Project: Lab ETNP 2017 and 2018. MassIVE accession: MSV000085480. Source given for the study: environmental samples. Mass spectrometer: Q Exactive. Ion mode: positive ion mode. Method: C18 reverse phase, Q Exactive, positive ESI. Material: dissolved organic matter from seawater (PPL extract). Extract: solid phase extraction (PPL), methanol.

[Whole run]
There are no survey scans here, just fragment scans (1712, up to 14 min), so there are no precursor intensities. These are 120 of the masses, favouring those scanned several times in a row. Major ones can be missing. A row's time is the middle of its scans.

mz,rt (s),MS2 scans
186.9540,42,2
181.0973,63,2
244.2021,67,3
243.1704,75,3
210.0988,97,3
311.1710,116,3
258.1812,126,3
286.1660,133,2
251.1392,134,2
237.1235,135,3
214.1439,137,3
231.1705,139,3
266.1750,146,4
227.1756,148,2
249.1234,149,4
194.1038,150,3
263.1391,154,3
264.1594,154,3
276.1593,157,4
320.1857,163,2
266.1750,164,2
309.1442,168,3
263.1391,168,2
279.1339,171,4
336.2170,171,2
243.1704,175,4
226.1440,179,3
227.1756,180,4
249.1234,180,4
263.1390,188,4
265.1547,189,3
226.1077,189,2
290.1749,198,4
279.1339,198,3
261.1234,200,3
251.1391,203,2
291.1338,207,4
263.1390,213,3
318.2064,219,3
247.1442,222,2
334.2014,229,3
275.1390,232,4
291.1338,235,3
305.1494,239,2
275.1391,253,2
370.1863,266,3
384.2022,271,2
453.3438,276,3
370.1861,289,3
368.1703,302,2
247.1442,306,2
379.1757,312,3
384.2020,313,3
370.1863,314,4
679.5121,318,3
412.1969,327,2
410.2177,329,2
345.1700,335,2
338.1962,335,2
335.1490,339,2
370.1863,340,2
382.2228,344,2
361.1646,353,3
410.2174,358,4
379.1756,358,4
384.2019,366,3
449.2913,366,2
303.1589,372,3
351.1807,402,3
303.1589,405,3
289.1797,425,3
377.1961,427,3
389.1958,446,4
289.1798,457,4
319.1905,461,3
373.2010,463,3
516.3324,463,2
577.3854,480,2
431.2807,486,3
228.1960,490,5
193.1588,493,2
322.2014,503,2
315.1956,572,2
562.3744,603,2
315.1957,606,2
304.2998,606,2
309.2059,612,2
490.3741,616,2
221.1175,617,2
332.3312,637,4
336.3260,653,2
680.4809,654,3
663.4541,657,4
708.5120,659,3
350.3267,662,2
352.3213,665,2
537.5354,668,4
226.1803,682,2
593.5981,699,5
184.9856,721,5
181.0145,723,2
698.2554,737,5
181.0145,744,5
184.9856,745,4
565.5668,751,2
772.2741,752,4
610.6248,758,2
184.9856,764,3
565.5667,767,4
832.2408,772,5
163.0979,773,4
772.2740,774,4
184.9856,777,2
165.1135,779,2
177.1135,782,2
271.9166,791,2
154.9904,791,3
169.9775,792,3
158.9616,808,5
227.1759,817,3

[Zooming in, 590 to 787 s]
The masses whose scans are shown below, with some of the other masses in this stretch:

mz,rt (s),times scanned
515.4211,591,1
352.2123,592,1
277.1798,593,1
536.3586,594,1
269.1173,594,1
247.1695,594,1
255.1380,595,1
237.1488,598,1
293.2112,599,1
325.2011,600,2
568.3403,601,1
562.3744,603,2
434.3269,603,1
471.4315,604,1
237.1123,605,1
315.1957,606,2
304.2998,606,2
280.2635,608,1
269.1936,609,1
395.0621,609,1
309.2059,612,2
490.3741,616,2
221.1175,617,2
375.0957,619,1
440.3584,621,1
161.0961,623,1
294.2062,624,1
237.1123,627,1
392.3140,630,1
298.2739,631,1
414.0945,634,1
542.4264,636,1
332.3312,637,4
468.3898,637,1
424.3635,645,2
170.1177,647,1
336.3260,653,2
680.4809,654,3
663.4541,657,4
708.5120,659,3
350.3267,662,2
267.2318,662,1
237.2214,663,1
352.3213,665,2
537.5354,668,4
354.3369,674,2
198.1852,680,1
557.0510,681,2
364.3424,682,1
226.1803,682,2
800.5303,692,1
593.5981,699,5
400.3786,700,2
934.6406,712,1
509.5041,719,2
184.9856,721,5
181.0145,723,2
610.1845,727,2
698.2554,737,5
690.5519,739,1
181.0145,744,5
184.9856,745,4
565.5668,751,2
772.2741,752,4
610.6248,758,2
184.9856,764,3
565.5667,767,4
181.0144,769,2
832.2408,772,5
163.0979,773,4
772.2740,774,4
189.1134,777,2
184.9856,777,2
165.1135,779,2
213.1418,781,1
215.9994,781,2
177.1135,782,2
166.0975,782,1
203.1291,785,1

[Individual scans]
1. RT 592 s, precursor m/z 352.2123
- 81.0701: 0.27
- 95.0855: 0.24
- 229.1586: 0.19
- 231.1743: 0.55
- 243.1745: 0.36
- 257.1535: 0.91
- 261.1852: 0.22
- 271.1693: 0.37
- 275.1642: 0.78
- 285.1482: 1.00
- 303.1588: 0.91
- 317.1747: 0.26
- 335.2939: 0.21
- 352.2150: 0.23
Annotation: Ion formula C19H30NO5+; adduct and structure open. (p = 1.00).
Assigned peaks:
- 81.0701 = C6H9+
- 95.0855 = C7H11+
- 229.1586 = C16H21O+
- 231.1743 = C16H23O+
- 243.1745 = C17H23O+
- 257.1535 = C17H21O2+
- 261.1852 = C17H25O2+ (loss of C2H5NO3)
- 271.1693 = C18H23O2+
- 275.1642 = C17H23O3+ (loss of C2H7NO2)
- 285.1482 = C18H21O3+
- 303.1588 = C18H23O4+
- 317.1747 = C19H25O4+ (loss of H2O + NH3)
- 352.2150 = precursor

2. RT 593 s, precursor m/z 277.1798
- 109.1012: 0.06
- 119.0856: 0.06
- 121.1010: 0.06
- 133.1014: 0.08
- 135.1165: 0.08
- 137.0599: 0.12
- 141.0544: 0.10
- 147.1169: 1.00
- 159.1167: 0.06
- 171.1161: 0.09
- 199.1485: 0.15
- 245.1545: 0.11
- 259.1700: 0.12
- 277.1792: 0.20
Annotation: Ion formula C17H25O3+; adduct and structure open. (p = 1.00).
Assigned peaks:
- 109.1012 = C8H13+
- 119.0856 = C9H11+
- 121.1010 = C9H13+
- 133.1014 = C10H13+
- 135.1165 = C10H15+
- 137.0599 = C8H9O2+
- 141.0544 = C7H9O3+
- 147.1169 = C11H15+
- 159.1167 = C12H15+
- 171.1161 = C13H15+
- 199.1485 = C15H19+ (loss of C2H6O3)
- 245.1545 = C16H21O2+ (loss of CH4O)
- 259.1700 = C17H23O2+ (loss of H2O)
- 277.1792 = precursor

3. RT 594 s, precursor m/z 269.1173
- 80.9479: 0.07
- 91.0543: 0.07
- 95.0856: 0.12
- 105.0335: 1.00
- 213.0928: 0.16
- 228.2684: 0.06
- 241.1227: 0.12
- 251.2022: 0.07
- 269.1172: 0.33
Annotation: Ion formula C17H17O3+; adduct and structure open. (p = 1.00).
Assigned peaks:
- 91.0543 = C7H7+
- 95.0856 = C7H11+
- 105.0335 = C7H5O+
- 241.1227 = C16H17O2+ (loss of CO)
- 269.1172 = precursor

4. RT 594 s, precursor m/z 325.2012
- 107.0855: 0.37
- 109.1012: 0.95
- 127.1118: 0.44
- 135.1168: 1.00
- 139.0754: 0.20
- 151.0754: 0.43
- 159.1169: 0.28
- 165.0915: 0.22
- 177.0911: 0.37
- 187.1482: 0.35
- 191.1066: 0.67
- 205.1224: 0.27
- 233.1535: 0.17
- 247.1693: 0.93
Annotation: Ion C18H29O5+, likely [M+H]+ of C18H28O5; structure open. (p = 0.93).
Assigned peaks:
- 107.0855 = C8H11+
- 109.1012 = C8H13+
- 127.1118 = C8H15O+
- 135.1168 = C10H15+
- 139.0754 = C8H11O2+
- 151.0754 = C9H11O2+
- 159.1169 = C12H15+
- 165.0915 = C10H13O2+
- 177.0911 = C11H13O2+
- 187.1482 = C14H19+
- 191.1066 = C12H15O2+
- 205.1224 = C13H17O2+
- 233.1535 = C15H21O2+ (loss of C3H8O3)
- 247.1693 = C16H23O2+ (loss of C2H6O3)

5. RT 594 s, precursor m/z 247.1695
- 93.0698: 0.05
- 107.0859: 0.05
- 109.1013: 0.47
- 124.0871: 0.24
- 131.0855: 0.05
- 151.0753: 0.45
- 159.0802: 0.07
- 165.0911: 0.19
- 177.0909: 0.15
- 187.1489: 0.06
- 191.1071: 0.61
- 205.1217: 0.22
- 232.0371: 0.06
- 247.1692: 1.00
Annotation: Ion formula C16H23O2+; adduct and structure open. (p = 1.00).
Assigned peaks:
- 93.0698 = C7H9+
- 107.0859 = C8H11+
- 109.1013 = C8H13+
- 131.0855 = C10H11+
- 151.0753 = C9H11O2+ (loss of C7H12)
- 159.0802 = C11H11O+ (loss of C5H12O)
- 165.0911 = C10H13O2+ (loss of C6H10)
- 177.0909 = C11H13O2+ (loss of C5H10)
- 187.1489 = C14H19+ (loss of C2H4O2)
- 191.1071 = C12H15O2+ (loss of C4H8)
- 205.1217 = C13H17O2+ (loss of C3H6)
- 247.1692 = precursor

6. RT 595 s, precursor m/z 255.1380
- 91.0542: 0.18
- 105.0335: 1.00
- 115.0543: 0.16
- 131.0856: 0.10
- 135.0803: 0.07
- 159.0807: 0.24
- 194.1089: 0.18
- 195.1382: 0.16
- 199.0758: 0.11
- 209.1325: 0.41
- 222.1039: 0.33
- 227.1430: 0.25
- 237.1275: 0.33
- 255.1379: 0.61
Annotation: Ion formula C17H19O2+; adduct and structure open. (p = 1.00).
Assigned peaks:
- 91.0542 = C7H7+
- 105.0335 = C7H5O+
- 115.0543 = C9H7+
- 131.0856 = C10H11+
- 135.0803 = C9H11O+
- 159.0807 = C11H11O+ (loss of C6H8O)
- 194.1089 = C15H14+•
- 199.0758 = C13H11O2+ (loss of C4H8)
- 209.1325 = C16H17+ (loss of CH2O2)
- 222.1039 = C16H14O+•
- 227.1430 = C16H19O+ (loss of CO)
- 237.1275 = C17H17O+ (loss of H2O)
- 255.1379 = precursor

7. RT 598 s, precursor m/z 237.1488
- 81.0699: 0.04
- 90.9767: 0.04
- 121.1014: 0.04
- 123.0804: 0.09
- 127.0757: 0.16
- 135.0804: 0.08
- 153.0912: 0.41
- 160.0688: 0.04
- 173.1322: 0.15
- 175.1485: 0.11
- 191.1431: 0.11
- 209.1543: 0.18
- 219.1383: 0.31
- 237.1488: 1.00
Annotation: Ion formula C14H21O3+; adduct and structure open. (p = 1.00).
Assigned peaks:
- 81.0699 = C6H9+
- 121.1014 = C9H13+
- 123.0804 = C8H11O+
- 127.0757 = C7H11O2+
- 135.0804 = C9H11O+
- 153.0912 = C9H13O2+ (loss of C5H8O)
- 173.1322 = C13H17+ (loss of CH2O2 + H2O)
- 175.1485 = C13H19+ (loss of CH2O3)
- 191.1431 = C13H19O+ (loss of CH2O2)
- 209.1543 = C13H21O2+ (loss of CO)
- 219.1383 = C14H19O2+ (loss of H2O)
- 237.1488 = precursor

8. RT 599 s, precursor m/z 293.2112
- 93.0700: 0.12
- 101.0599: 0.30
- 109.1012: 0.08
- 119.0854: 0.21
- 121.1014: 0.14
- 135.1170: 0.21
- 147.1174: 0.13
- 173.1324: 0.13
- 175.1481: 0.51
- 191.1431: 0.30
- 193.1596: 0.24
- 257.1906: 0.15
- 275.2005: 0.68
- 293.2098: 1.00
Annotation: Ion formula C18H29O3+; adduct and structure open. (p = 0.99).
Assigned peaks:
- 93.0700 = C7H9+
- 101.0599 = C5H9O2+
- 109.1012 = C8H13+
- 119.0854 = C9H11+
- 121.1014 = C9H13+
- 135.1170 = C10H15+
- 147.1174 = C11H15+
- 173.1324 = C13H17+
- 175.1481 = C13H19+
- 191.1431 = C13H19O+
- 193.1596 = C13H21O+
- 257.1906 = C18H25O+ (loss of 2 H2O)
- 275.2005 = C18H27O2+ (loss of H2O)
- 293.2098 = precursor

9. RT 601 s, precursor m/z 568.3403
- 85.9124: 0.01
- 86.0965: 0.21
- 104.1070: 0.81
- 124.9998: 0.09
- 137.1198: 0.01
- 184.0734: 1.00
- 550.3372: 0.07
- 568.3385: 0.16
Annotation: Lipid: LPC 22:6 (C30H50NO7P, [M+H]+). The chain is known only by its carbons and double bonds.
Assigned peaks:
- 86.0965 = C5H12N+
- 104.1070 = C5H14NO+
- 124.9998 = C2H6O4P+
- 184.0734 = C5H15NO4P+
- 568.3385 = precursor

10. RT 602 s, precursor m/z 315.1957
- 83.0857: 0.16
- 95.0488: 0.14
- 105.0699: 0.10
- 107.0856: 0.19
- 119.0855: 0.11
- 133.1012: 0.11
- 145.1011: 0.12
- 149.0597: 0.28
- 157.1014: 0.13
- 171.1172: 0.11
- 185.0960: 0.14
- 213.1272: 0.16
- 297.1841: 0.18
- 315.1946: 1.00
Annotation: Ion formula C20H27O3+; adduct and structure open. (p = 1.00).
Assigned peaks:
- 83.0857 = C6H11+
- 95.0488 = C6H7O+
- 105.0699 = C8H9+
- 107.0856 = C8H11+
- 119.0855 = C9H11+
- 133.1012 = C10H13+
- 145.1011 = C11H13+
- 149.0597 = C9H9O2+
- 157.1014 = C12H13+
- 171.1172 = C13H15+
- 185.0960 = C13H13O+
- 213.1272 = C15H17O+
- 297.1841 = C20H25O2+ (loss of H2O)
- 315.1946 = precursor

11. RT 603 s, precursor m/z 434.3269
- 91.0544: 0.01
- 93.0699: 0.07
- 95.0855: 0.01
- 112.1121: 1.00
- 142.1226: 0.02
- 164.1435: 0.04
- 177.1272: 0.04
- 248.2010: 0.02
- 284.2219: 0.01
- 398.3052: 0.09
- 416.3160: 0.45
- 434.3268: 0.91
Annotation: Ion formula C26H44NO4+; adduct and structure open. (p = 1.00).
Assigned peaks:
- 93.0699 = C7H9+
- 112.1121 = C7H14N+
- 177.1272 = C12H17O+
- 398.3052 = C26H40NO2+ (loss of 2 H2O)
- 416.3160 = C26H42NO3+ (loss of H2O)
- 434.3268 = precursor

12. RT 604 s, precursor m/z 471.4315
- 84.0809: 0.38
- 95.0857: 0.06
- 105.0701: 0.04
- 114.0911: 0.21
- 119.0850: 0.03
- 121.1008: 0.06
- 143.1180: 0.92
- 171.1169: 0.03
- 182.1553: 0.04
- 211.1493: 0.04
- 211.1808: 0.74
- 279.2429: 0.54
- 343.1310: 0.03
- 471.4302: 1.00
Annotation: Ion C31H55N2O+, likely [M+H]+ of C31H54N2O; structure open. (p = 0.93).
Assigned peaks:
- 84.0809 = C5H10N+
- 95.0857 = C7H11+
- 114.0911 = C6H12NO+
- 121.1008 = C9H13+
- 143.1180 = C7H15N2O+
- 211.1808 = C12H23N2O+
- 279.2429 = C17H31N2O+
- 471.4302 = precursor

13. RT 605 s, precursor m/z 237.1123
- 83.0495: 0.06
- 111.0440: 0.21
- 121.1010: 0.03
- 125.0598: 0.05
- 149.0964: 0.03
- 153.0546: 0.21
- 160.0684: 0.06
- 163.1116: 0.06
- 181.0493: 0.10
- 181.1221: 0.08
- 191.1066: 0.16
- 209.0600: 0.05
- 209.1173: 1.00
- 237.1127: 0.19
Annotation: Ion formula C13H17O4+; adduct and structure open. (p = 0.99).
Assigned peaks:
- 83.0495 = C5H7O+
- 111.0440 = C6H7O2+
- 125.0598 = C7H9O2+
- 153.0546 = C8H9O3+ (loss of C5H8O)
- 163.1116 = C11H15O+ (loss of C2H2O3)
- 181.0493 = C9H9O4+ (loss of C4H8)
- 181.1221 = C11H17O2+ (loss of C2O2)
- 191.1066 = C12H15O2+ (loss of CH2O2)
- 209.1173 = C12H17O3+ (loss of CO)
- 237.1127 = precursor

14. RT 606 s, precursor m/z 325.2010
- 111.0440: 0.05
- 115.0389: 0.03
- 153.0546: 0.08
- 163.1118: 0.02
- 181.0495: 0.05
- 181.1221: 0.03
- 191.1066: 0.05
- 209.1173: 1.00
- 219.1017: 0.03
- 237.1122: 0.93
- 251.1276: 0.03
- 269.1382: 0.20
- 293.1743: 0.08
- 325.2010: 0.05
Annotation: Ion formula probably C18H29O5+. (p = 0.84).
Assigned peaks:
- 111.0440 = C6H7O2+
- 153.0546 = C8H9O3+
- 181.0495 = C9H9O4+
- 191.1066 = C12H15O2+
- 209.1173 = C12H17O3+
- 237.1122 = C13H17O4+ (loss of C5H12O)
- 269.1382 = C14H21O5+ (loss of C4H8)
- 293.1743 = C17H25O4+ (loss of CH4O)
- 325.2010 = precursor

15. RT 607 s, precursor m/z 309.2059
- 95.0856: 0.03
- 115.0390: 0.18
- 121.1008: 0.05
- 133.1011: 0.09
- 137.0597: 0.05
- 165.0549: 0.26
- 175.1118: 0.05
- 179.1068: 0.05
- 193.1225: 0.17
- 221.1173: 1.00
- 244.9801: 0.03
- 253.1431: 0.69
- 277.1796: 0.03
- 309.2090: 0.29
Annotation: Ion formula C18H29O4+; adduct and structure open. (p = 0.99).
Assigned peaks:
- 115.0390 = C5H7O3+
- 121.1008 = C9H13+
- 133.1011 = C10H13+
- 137.0597 = C8H9O2+
- 165.0549 = C9H9O3+
- 175.1118 = C12H15O+
- 179.1068 = C11H15O2+
- 193.1225 = C12H17O2+
- 221.1173 = C13H17O3+ (loss of C5H12O)
- 253.1431 = C14H21O4+ (loss of C4H8)
- 309.2090 = precursor

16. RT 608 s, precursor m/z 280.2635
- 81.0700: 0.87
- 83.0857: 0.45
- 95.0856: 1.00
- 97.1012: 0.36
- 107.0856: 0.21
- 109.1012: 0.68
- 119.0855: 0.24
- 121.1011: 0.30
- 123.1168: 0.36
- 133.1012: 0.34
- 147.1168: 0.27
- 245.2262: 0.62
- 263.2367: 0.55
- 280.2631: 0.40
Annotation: Ion formula C18H34NO+; adduct and structure open. (p = 0.99). Likely class: Fatty Acyls.
Assigned peaks:
- 81.0700 = C6H9+
- 83.0857 = C6H11+
- 95.0856 = C7H11+
- 97.1012 = C7H13+
- 107.0856 = C8H11+
- 109.1012 = C8H13+
- 119.0855 = C9H11+
- 121.1011 = C9H13+
- 123.1168 = C9H15+
- 133.1012 = C10H13+
- 147.1168 = C11H15+
- 245.2262 = C18H29+ (loss of H2O + NH3)
- 263.2367 = C18H31O+ (loss of NH3)
- 280.2631 = precursor

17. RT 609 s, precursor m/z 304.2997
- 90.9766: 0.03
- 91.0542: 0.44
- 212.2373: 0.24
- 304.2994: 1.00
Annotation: [M]+ of C21H38N: Benzododecinium, CCCCCCCCCCCC[N+](C)(C)Cc1ccccc1, or an isomer much like it. (p = 0.97). Likely class: Benzene and substituted derivatives.
Assigned peaks:
- 91.0542 = C7H7+
- 212.2373 = C14H30N+ (loss of C7H8)
- 304.2994 = precursor

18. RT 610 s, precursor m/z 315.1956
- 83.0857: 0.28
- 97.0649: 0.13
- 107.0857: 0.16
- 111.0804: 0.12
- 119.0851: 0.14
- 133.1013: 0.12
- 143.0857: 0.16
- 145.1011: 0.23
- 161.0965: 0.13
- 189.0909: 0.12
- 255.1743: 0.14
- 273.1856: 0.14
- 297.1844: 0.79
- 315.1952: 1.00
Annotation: Ion formula C20H27O3+; adduct and structure open. (p = 0.99).
Assigned peaks:
- 83.0857 = C6H11+
- 97.0649 = C6H9O+
- 107.0857 = C8H11+
- 111.0804 = C7H11O+
- 119.0851 = C9H11+
- 133.1013 = C10H13+
- 143.0857 = C11H11+
- 145.1011 = C11H13+
- 161.0965 = C11H13O+
- 189.0909 = C12H13O2+
- 255.1743 = C18H23O+ (loss of C2H4O2)
- 273.1856 = C18H25O2+ (loss of C2H2O)
- 297.1844 = C20H25O2+ (loss of H2O)
- 315.1952 = precursor

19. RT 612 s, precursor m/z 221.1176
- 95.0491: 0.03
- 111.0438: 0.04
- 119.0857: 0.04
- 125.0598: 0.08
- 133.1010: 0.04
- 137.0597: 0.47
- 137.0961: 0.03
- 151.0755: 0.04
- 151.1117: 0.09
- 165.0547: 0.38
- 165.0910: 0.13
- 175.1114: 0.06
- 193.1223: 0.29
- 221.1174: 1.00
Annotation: Ion formula C13H17O3+; adduct and structure open. (p = 1.00).
Assigned peaks:
- 95.0491 = C6H7O+
- 111.0438 = C6H7O2+
- 119.0857 = C9H11+
- 125.0598 = C7H9O2+ (loss of C6H8O)
- 133.1010 = C10H13+ (loss of C3H4O3)
- 137.0597 = C8H9O2+ (loss of C5H8O)
- 137.0961 = C9H13O+ (loss of C4H4O2)
- 151.0755 = C9H11O2+ (loss of C4H6O)
- 151.1117 = C10H15O+ (loss of C3H2O2)
- 165.0547 = C9H9O3+ (loss of C4H8)
- 165.0910 = C10H13O2+ (loss of C3H4O)
- 175.1114 = C12H15O+ (loss of CH2O2)
- 193.1223 = C12H17O2+ (loss of CO)
- 221.1174 = precursor

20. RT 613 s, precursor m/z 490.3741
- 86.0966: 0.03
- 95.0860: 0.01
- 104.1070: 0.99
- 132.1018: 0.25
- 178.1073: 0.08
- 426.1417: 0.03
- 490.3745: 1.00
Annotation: Ion formula C26H52NO7+; adduct and structure open. (p = 0.99).
Assigned peaks:
- 104.1070 = C5H14NO+
- 132.1018 = C6H14NO2+
- 178.1073 = C7H16NO4+
- 490.3745 = precursor

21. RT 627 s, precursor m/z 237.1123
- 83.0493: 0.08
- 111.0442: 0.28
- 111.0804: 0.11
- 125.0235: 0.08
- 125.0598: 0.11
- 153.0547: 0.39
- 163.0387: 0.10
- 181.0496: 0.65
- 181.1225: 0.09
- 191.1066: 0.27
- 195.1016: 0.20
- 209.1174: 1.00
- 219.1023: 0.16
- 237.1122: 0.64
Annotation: Ion formula C13H17O4+; adduct and structure open. (p = 0.99).
Assigned peaks:
- 83.0493 = C5H7O+
- 111.0442 = C6H7O2+
- 111.0804 = C7H11O+
- 125.0235 = C6H5O3+
- 125.0598 = C7H9O2+
- 153.0547 = C8H9O3+ (loss of C5H8O)
- 163.0387 = C9H7O3+ (loss of C4H10O)
- 181.0496 = C9H9O4+ (loss of C4H8)
- 181.1225 = C11H17O2+ (loss of C2O2)
- 191.1066 = C12H15O2+ (loss of CH2O2)
- 195.1016 = C11H15O3+ (loss of C2H2O)
- 209.1174 = C12H17O3+ (loss of CO)
- 219.1023 = C13H15O3+ (loss of H2O)
- 237.1122 = precursor

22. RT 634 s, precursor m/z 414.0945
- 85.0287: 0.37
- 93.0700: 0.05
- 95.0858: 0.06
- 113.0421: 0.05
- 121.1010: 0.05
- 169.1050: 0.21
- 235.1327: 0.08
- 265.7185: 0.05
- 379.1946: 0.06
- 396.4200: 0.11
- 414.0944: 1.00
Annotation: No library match. No confident formula. Fragments with one fitting formula: 121.1010 C9H13+, 95.0858 C7H11+, 93.0700 C7H9+, 85.0287 C4H5O2+.

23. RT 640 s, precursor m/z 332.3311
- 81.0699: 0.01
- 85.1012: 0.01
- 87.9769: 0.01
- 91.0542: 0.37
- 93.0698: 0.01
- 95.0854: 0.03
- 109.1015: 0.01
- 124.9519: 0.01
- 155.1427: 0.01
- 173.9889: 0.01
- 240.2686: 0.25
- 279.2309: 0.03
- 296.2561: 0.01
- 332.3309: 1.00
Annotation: Ion formula C23H42N+; adduct and structure open. (p = 1.00). Likely class: Benzene and substituted derivatives.
Assigned peaks:
- 91.0542 = C7H7+
- 95.0854 = C7H11+
- 240.2686 = C16H34N+ (loss of C7H8)
- 332.3309 = precursor

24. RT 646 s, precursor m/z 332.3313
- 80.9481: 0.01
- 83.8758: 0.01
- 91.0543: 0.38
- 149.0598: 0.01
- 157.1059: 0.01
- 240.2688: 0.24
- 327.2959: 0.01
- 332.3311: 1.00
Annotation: Ion formula C23H42N+; adduct and structure open. (p = 1.00). Likely class: Benzene and substituted derivatives.
Assigned peaks:
- 91.0543 = C7H7+
- 240.2688 = C16H34N+ (loss of C7H8)
- 332.3311 = precursor

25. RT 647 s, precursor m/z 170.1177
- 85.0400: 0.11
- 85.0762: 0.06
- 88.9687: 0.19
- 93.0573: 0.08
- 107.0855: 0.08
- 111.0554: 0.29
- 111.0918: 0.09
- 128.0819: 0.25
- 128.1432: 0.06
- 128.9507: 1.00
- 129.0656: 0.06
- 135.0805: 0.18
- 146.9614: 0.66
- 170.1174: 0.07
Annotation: Ion formula C9H16NO2+; adduct and structure open. This ion alone may not settle the call. Some main peaks are unassigned, so the spectrum may be mixed.

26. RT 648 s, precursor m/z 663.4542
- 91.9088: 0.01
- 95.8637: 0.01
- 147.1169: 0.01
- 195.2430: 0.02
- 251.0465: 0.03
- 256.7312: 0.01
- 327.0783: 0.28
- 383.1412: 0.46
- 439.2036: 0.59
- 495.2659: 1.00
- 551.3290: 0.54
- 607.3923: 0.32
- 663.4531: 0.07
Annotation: [M+H]+ of Tris(2,4-di-tert-butylphenyl)phosphate (C42H63O4P); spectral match. CC(C)(C)c1ccc(OP(=O)(Oc2ccc(C(C)(C)C)cc2C(C)(C)C)Oc2ccc(C(C)(C)C)cc2C(C)(C)C)c(C(C)(C)C)c1.
Assigned peaks:
- 383.1412 = C22H24O4P+
- 439.2036 = C26H32O4P+
- 495.2659 = C30H40O4P+
- 551.3290 = C34H48O4P+
- 607.3923 = C38H56O4P+ (loss of C4H8)
- 663.4531 = precursor

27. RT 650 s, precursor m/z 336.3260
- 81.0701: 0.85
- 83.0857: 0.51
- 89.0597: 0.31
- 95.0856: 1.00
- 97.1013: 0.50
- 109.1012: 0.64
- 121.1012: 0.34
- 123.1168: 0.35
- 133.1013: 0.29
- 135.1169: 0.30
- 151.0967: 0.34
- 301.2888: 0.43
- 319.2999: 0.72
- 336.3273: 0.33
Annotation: Ion C22H42NO+, likely [M+H]+ of C22H41NO; structure open. (p = 0.95).
Assigned peaks:
- 81.0701 = C6H9+
- 83.0857 = C6H11+
- 95.0856 = C7H11+
- 97.1013 = C7H13+
- 109.1012 = C8H13+
- 121.1012 = C9H13+
- 123.1168 = C9H15+
- 133.1013 = C10H13+
- 135.1169 = C10H15+
- 301.2888 = C22H37+ (loss of H2O + NH3)
- 319.2999 = C22H39O+ (loss of NH3)
- 336.3273 = precursor

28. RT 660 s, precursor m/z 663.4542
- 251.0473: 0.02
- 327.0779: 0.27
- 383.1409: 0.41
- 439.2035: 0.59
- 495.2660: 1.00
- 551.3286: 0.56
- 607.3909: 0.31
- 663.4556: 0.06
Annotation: [M+H]+, C42H63O4P, CC(C)(C)c1ccc(OP(=O)(Oc2ccc(C(C)(C)C)cc2C(C)(C)C)Oc2ccc(C(C)(C)C)cc2C(C)(C)C)c(C(C)(C)C)c1, Tris(2,4-di-tert-butylphenyl)phosphate [level 2].
Assigned peaks:
- 383.1409 = C22H24O4P+
- 439.2035 = C26H32O4P+
- 495.2660 = C30H40O4P+
- 551.3286 = C34H48O4P+
- 607.3909 = C38H56O4P+ (loss of C4H8)
- 663.4556 = precursor

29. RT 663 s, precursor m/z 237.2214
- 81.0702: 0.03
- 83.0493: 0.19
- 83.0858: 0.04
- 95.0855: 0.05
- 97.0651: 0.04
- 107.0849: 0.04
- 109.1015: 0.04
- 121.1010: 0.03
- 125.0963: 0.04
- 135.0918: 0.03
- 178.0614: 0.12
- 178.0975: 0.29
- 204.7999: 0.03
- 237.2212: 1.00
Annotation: Ion C16H29O+, likely [M+H]+ of C16H28O; structure open. (p = 0.77).
Chance of each structure for C16H28O [M+H]+:
- Ambroxide, CC1(C)CCCC2(C)C1CCC1(C)OCCC12: 0.17
- other: 0.83
Assigned peaks:
- 81.0702 = C6H9+
- 83.0493 = C5H7O+
- 83.0858 = C6H11+
- 95.0855 = C7H11+
- 97.0651 = C6H9O+
- 107.0849 = C8H11+
- 109.1015 = C8H13+
- 121.1010 = C9H13+
- 125.0963 = C8H13O+
- 237.2212 = precursor

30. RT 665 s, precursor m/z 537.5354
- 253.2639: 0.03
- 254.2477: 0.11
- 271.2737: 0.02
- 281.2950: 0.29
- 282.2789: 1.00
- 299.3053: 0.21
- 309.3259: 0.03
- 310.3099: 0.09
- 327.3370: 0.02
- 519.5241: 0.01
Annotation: Ion formula C34H69N2O2+; adduct and structure open. (p = 1.00). Likely class: Fatty Acyls.
Assigned peaks:
- 254.2477 = C16H32NO+
- 281.2950 = C18H37N2+
- 282.2789 = C18H36NO+
- 299.3053 = C18H39N2O+
- 310.3099 = C20H40NO+

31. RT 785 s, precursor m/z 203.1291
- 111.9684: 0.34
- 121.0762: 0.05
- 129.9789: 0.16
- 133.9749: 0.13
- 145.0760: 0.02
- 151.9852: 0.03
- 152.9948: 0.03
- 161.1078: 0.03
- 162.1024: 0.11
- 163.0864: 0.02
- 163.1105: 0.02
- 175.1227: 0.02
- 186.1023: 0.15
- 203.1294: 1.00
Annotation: Ion formula probably C11H15N4+.

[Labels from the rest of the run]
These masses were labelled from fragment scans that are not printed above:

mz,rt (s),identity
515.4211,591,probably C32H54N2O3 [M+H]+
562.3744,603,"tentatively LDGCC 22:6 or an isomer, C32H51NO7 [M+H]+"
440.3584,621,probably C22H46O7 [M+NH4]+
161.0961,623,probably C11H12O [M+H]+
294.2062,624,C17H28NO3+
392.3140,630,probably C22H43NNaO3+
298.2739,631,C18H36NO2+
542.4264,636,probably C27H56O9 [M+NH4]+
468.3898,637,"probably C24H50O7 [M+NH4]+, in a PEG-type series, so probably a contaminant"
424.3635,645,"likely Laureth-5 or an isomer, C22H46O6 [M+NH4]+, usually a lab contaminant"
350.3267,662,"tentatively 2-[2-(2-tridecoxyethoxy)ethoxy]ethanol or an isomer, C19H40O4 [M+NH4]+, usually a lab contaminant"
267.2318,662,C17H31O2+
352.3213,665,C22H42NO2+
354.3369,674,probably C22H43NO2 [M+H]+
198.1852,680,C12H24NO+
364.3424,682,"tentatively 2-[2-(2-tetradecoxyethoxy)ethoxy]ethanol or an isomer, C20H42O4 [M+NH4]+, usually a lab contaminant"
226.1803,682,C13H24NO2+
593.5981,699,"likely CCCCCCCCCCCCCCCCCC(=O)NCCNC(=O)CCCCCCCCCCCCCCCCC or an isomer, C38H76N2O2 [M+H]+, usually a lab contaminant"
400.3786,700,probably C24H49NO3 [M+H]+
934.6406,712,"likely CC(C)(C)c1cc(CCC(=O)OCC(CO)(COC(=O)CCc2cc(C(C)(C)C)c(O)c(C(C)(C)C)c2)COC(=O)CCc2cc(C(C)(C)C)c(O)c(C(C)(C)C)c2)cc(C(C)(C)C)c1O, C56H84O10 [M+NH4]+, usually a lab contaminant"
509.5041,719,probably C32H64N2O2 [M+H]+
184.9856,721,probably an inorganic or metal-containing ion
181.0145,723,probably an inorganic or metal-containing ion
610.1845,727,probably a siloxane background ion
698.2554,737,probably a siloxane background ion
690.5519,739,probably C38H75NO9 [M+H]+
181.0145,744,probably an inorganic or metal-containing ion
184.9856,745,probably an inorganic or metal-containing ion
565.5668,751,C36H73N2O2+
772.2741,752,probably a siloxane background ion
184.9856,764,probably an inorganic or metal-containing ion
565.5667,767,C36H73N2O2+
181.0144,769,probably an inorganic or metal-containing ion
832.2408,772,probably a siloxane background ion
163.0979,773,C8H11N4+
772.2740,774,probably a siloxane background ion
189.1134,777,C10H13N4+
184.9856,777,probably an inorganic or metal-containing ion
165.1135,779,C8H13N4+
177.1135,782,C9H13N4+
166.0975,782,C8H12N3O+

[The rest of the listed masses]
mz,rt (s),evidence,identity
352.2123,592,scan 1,C19H30NO5+
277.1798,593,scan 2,C17H25O3+
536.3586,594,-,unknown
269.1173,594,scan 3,C17H17O3+
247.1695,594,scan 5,C16H23O2+
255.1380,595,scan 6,C17H19O2+
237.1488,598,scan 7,C14H21O3+
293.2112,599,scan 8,C18H29O3+
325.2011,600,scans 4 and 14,probably C18H28O5 [M+H]+
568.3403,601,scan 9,"LPC 22:6, C30H50NO7P [M+H]+"
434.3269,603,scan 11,C26H44NO4+
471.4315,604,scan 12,probably C31H54N2O [M+H]+
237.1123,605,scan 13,C13H17O4+
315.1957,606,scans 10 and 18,C20H27O3+
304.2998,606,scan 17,"Benzododecinium or an isomer, C21H38N [M]+, usually a lab contaminant"
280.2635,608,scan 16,C18H34NO+
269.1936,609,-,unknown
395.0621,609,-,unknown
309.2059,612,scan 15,C18H29O4+
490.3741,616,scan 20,C26H52NO7+
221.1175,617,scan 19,C13H17O3+
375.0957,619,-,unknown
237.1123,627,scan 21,C13H17O4+
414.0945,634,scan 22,unknown
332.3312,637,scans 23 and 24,C23H42N+
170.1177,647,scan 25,probably C9H16NO2+ (the spectrum may be mixed)
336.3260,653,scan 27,probably C22H41NO [M+H]+
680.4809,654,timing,"probably [M+NH4]+ of the molecule that gives 663.4541 (putatively Tris(2,4-di-tert-butylphenyl)phosphate), usually a lab contaminant"
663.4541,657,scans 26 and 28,"putatively Tris(2,4-di-tert-butylphenyl)phosphate, C42H63O4P [M+H]+, usually a lab contaminant"
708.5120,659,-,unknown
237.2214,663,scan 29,probably C16H28O [M+H]+
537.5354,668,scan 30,C34H69N2O2+
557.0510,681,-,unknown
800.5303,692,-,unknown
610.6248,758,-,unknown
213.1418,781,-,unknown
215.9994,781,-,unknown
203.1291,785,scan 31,tentatively C11H15N4+

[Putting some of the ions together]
- At 657 s, 2 masses probably come from one molecule, putatively Tris(2,4-di-tert-butylphenyl)phosphate (C42H63O4P), usually a lab contaminant: 663.4541 [M+H]+ and 680.4809 [M+NH4]+.